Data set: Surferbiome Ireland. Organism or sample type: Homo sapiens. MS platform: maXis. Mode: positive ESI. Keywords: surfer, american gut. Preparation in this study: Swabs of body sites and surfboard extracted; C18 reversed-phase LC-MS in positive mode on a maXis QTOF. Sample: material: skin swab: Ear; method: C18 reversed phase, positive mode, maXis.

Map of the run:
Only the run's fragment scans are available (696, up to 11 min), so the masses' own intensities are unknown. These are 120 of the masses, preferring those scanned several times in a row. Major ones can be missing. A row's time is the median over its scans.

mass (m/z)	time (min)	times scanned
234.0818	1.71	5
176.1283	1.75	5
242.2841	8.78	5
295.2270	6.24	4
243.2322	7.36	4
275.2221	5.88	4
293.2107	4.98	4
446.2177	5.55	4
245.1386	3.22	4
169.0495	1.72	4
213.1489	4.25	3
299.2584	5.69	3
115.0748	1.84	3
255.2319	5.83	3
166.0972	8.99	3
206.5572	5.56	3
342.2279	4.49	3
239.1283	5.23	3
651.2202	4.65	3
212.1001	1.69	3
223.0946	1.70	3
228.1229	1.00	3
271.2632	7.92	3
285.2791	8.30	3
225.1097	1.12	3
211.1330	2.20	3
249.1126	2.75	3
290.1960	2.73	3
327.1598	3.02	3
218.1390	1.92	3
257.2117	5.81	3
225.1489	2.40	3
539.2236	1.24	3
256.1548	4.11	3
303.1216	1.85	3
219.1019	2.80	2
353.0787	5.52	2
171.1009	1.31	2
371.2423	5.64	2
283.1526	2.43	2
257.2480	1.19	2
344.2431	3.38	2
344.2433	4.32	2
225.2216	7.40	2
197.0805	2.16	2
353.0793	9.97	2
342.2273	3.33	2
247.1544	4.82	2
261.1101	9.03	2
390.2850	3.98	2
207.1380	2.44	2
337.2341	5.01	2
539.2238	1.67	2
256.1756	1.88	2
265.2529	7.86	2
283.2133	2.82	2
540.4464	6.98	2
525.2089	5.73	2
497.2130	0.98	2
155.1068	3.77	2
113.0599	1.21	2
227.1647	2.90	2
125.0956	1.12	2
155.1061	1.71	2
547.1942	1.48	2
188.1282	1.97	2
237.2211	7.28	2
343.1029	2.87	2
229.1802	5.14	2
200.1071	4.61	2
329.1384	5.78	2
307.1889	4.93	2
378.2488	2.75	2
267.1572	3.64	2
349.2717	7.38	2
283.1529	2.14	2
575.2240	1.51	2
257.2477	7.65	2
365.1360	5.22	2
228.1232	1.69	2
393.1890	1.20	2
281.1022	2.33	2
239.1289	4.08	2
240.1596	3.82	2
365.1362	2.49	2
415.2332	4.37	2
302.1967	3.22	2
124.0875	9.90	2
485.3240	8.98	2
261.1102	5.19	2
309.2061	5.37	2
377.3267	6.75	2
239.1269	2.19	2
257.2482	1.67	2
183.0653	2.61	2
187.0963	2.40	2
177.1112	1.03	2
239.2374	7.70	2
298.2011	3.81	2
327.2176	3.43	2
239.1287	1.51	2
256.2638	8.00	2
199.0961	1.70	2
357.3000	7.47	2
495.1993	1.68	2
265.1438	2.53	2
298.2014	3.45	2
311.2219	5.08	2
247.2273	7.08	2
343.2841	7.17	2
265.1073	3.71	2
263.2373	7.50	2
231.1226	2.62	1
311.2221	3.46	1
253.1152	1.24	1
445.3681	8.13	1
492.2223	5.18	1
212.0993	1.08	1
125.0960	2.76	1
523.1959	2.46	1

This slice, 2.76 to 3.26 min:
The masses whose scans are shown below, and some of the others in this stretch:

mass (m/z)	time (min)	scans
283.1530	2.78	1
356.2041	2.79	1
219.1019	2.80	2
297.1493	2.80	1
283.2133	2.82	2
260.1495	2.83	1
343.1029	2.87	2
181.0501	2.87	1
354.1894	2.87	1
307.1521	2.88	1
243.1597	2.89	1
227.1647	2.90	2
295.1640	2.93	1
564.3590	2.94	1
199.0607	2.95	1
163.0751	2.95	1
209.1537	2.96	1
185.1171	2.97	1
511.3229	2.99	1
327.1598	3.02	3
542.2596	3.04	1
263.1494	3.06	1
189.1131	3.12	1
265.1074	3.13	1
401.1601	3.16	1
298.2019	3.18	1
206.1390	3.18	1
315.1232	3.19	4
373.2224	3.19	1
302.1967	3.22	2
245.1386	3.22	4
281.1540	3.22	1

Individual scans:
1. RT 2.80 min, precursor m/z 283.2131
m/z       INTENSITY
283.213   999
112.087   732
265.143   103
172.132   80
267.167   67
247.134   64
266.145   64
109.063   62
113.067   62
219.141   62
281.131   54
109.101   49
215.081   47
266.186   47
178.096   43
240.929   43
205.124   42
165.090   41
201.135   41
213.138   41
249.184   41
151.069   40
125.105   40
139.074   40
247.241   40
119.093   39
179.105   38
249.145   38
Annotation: Candidate ion formulas, none certain: C14H27N4O2+ 0.57. Top candidate: [M+H]+ of C14H26N4O2. Under C14H27N4O2+: fragments: 266.186 C14H24N3O2+, 201.135 C8H17N4O2+, 172.132 C9H18NO2+, 165.090 C10H13O2+, 112.087 C5H10N3+, 109.101 C8H13+.

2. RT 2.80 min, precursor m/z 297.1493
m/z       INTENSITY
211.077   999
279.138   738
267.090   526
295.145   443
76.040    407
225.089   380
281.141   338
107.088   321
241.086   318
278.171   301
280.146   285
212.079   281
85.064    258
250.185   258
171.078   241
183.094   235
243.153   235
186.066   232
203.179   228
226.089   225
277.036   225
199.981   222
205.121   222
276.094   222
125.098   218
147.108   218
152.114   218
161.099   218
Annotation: C19H21O3+; most likely C19H20O3 as [M+H]+. No structure assigned. Some main peaks are unassigned, so the spectrum may be mixed.

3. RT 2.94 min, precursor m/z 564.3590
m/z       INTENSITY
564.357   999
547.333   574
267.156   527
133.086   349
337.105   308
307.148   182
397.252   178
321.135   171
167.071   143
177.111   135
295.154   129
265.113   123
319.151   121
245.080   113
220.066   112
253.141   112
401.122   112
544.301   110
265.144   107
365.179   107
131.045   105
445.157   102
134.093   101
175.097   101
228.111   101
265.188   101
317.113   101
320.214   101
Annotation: Composition C24H54NO13+; not identified further. A better scan would help confirm this.

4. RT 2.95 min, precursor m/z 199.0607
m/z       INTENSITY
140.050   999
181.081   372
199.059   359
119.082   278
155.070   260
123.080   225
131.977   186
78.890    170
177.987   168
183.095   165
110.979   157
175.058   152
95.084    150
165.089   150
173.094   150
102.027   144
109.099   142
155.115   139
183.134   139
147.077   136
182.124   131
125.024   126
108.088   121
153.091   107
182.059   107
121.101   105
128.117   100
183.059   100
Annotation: Tentative composition C9H11O5+. Some main peaks are unassigned, so the spectrum may be mixed.

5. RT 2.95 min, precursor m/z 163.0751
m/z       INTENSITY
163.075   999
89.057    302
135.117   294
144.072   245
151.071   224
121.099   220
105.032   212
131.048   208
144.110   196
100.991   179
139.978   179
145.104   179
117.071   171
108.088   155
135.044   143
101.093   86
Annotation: Tentative composition C10H11O2+. A better scan would help confirm this.

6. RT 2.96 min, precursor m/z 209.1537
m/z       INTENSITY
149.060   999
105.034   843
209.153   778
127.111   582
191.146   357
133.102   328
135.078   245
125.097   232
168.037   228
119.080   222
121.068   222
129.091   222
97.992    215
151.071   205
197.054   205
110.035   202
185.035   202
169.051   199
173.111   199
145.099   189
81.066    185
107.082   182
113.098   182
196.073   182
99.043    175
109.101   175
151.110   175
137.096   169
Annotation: Composition C13H21O2+; not identified further. Some main peaks are unassigned, so the spectrum may be mixed.

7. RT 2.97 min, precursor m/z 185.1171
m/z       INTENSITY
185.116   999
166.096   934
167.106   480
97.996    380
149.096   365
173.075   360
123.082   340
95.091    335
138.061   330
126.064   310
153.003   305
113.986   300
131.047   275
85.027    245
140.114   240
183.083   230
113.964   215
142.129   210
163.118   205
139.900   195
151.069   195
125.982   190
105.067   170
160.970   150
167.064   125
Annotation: Tentative composition C10H17O3+. A better scan would help confirm this. Some main peaks are unassigned, so the spectrum may be mixed.

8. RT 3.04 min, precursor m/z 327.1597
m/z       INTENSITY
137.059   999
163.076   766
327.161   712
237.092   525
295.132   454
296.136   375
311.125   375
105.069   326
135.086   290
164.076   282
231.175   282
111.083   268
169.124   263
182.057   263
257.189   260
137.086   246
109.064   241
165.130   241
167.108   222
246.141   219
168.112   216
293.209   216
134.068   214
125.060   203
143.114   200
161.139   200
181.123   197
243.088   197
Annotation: C20H23O4+; most likely C20H22O4 as [M+H]+. No structure assigned.

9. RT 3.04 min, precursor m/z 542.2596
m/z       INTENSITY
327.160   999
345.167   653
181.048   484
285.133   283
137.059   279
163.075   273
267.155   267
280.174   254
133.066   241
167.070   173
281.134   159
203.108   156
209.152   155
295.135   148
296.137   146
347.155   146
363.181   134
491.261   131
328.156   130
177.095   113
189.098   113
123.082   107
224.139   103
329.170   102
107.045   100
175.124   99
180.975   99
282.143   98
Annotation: Composition C26H40NO11+; not identified further. A better scan would help confirm this.

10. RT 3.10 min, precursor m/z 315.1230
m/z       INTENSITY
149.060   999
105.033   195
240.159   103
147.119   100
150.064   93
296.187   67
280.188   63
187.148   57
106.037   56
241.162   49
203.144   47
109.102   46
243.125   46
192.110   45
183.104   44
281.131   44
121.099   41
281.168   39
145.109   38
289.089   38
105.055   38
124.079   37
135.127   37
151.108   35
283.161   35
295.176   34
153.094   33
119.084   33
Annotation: C18H19O5+; most likely C18H18O5 as [M+H]+. No structure assigned.
Chance of each structure for C18H18O5 [M+H]+: Diethylene glycol dibenzoate, O=C(OCCOCCOC(=O)c1ccccc1)c1ccccc1 41% | something else 59%
Peak assignments: 149.060: C9H9O2+ | 109.102: C8H13+ | 105.033: C7H5O+

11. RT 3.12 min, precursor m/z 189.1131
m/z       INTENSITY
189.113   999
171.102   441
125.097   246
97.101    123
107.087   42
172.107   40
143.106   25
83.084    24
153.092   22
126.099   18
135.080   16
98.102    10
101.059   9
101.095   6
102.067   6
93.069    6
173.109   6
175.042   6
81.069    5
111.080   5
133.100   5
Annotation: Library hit: Azelaic acid; C9H16O4; [M+H]+; O=C(O)CCCCCCCC(=O)O. Belongs to Fatty Acyls.
Peak assignments: 189.113: C9H17O4+ precursor | 171.102: C9H15O3+ (loss of H2O) | 153.092: C9H13O2+ (loss of 2 H2O) | 143.106: C8H15O2+ (loss of CH2O2) | 135.080: C9H11O+ (loss of 3 H2O) | 125.097: C8H13O+ (loss of CH2O2 + H2O) | 111.080: C7H11O+ (loss of C2H6O3) | 97.101: C7H13+ (loss of C2H4O4) | 93.069: C7H9+

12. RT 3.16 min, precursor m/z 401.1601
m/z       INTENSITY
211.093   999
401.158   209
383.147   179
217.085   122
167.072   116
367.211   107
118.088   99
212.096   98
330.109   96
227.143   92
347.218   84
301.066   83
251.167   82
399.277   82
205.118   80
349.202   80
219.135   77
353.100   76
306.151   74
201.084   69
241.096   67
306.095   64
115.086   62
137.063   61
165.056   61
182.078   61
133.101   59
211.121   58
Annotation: Tentative composition C22H25O7+. A better scan would help confirm this. Some main peaks are unassigned, so the spectrum may be mixed.

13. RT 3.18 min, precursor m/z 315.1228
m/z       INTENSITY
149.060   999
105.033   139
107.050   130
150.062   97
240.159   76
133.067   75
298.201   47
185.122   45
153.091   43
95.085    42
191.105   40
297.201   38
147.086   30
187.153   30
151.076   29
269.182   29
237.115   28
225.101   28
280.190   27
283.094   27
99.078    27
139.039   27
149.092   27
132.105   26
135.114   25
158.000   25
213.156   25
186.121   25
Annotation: C18H19O5+; most likely C18H18O5 as [M+H]+. No structure assigned.
Chance of each structure for C18H18O5 [M+H]+: Diethylene glycol dibenzoate, O=C(OCCOCCOC(=O)c1ccccc1)c1ccccc1 19% | something else 81%
Peak assignments: 153.091: C9H13O2+ | 149.060: C9H9O2+ | 105.033: C7H5O+ | 95.085: C7H11+

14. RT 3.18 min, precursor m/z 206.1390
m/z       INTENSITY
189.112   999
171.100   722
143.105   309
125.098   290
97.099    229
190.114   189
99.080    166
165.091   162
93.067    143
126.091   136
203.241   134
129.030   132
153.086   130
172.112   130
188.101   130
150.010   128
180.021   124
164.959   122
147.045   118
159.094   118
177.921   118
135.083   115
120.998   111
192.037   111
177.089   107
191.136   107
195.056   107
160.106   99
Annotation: Appears at about the same time as scan 11, and the two masses fit one molecule, C9H16O4, as [M+H]+ there and [M+NH4]+ here. That would make the ion C9H20NO4+.

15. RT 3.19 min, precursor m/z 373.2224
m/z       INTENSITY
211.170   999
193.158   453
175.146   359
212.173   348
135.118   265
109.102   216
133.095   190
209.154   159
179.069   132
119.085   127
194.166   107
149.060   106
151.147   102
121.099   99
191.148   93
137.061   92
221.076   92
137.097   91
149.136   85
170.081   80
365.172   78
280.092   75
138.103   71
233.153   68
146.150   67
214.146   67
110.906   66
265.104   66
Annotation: C19H33O7+; most likely C19H32O7 as [M+H]+. No structure assigned.
Peak assignments: 211.170: C13H23O2+ | 209.154: C13H21O2+ | 193.158: C13H21O+ | 179.069: C10H11O3+ | 149.060: C9H9O2+ | 137.097: C9H13O+ | 137.061: C8H9O2+ | 135.118: C10H15+ | 119.085: C9H11+ | 109.102: C8H13+

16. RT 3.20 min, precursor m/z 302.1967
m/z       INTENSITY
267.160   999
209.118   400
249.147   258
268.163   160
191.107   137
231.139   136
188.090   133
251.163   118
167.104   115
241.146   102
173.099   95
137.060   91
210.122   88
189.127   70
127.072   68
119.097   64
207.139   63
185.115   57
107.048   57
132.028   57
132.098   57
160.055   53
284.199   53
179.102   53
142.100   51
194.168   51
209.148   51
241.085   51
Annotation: C15H28NO5+; most likely C15H24O5 as [M+NH4]+. No structure assigned.
Peak assignments: 267.160: C15H23O4+ (loss of H2O + NH3) | 249.147: C15H21O3+ (loss of 2 H2O + NH3) | 231.139: C15H19O2+ | 209.118: C12H17O3+ | 207.139: C13H19O2+ | 191.107: C12H15O2+ | 189.127: C13H17O+ | 137.060: C8H9O2+ | 107.048: C7H7O+

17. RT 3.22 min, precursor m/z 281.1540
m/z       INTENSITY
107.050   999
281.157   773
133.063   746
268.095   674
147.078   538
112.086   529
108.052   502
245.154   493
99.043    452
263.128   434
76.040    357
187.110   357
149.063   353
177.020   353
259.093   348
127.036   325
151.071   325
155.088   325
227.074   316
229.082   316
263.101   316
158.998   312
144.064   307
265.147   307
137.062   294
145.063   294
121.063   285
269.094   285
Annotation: Small ions: 107.050 C7H7O+, 76.040 C2H6NO2+.

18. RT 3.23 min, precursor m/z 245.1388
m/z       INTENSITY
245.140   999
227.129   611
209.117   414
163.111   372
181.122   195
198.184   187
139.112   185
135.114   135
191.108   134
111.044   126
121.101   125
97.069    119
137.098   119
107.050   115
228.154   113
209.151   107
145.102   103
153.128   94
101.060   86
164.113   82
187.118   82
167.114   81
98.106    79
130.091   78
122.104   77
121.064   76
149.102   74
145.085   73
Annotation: Composition C12H21O5+; not identified further.
Peak assignments: 245.140: C12H21O5+ precursor | 227.129: C12H19O4+ (loss of H2O) | 209.117: C12H17O3+ (loss of 2 H2O) | 181.122: C11H17O2+ (loss of CH2O2 + H2O) | 163.111: C11H15O+ | 153.128: C10H17O+ (loss of C2H4O4) | 145.085: C7H13O3+ | 139.112: C9H15O+ | 121.101: C9H13+ | 121.064: C8H9O+ | 111.044: C6H7O2+ | 107.050: C7H7O+ | 101.060: C5H9O2+

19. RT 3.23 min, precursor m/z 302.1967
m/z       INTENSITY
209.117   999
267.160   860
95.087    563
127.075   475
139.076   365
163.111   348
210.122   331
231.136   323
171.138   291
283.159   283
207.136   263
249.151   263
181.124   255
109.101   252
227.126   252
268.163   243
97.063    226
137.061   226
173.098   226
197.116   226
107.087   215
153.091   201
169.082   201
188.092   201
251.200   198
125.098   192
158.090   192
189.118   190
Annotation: Composition C15H28NO5+; not identified further. A better scan would help confirm this.

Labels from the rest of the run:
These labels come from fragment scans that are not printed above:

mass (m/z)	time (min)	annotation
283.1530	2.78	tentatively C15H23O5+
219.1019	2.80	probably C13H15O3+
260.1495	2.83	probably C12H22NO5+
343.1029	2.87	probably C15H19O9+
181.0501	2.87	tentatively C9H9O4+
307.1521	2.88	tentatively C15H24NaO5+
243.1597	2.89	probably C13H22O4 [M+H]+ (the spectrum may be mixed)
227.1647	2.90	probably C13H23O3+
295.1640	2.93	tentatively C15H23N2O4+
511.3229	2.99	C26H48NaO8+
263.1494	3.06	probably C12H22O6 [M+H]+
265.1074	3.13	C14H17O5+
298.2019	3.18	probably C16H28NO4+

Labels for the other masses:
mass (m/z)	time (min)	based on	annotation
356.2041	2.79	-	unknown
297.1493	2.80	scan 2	probably C19H20O3 [M+H]+ (the spectrum may be mixed)
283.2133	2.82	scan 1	unknown
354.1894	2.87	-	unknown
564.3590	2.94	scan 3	probably C24H54NO13+
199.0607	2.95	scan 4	tentatively C9H11O5+ (the spectrum may be mixed)
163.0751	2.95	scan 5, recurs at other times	tentatively C10H11O2+ (perhaps background, or a peak's tail)
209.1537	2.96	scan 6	probably C13H21O2+ (the spectrum may be mixed)
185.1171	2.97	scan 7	tentatively C10H17O3+ (the spectrum may be mixed)
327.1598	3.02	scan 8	probably C20H22O4 [M+H]+
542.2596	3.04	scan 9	probably C26H40NO11+
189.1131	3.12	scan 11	putatively Azelaic acid, C9H16O4 [M+H]+
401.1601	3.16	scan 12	tentatively C22H25O7+ (the spectrum may be mixed)
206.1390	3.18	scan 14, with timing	probably [M+NH4]+ of the molecule that gives 189.1131 (putatively Azelaic acid)
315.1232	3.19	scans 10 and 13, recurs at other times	probably C18H18O5 [M+H]+ (perhaps background, or a peak's tail)
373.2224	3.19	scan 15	probably C19H32O7 [M+H]+
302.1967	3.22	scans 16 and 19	probably C15H24O5 [M+NH4]+
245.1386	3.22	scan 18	C12H21O5+
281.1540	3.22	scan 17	unknown

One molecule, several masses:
- At 3.12 min, 2 masses probably come from one molecule, putatively Azelaic acid (C9H16O4): 189.1131 [M+H]+ and 206.1390 [M+NH4]+.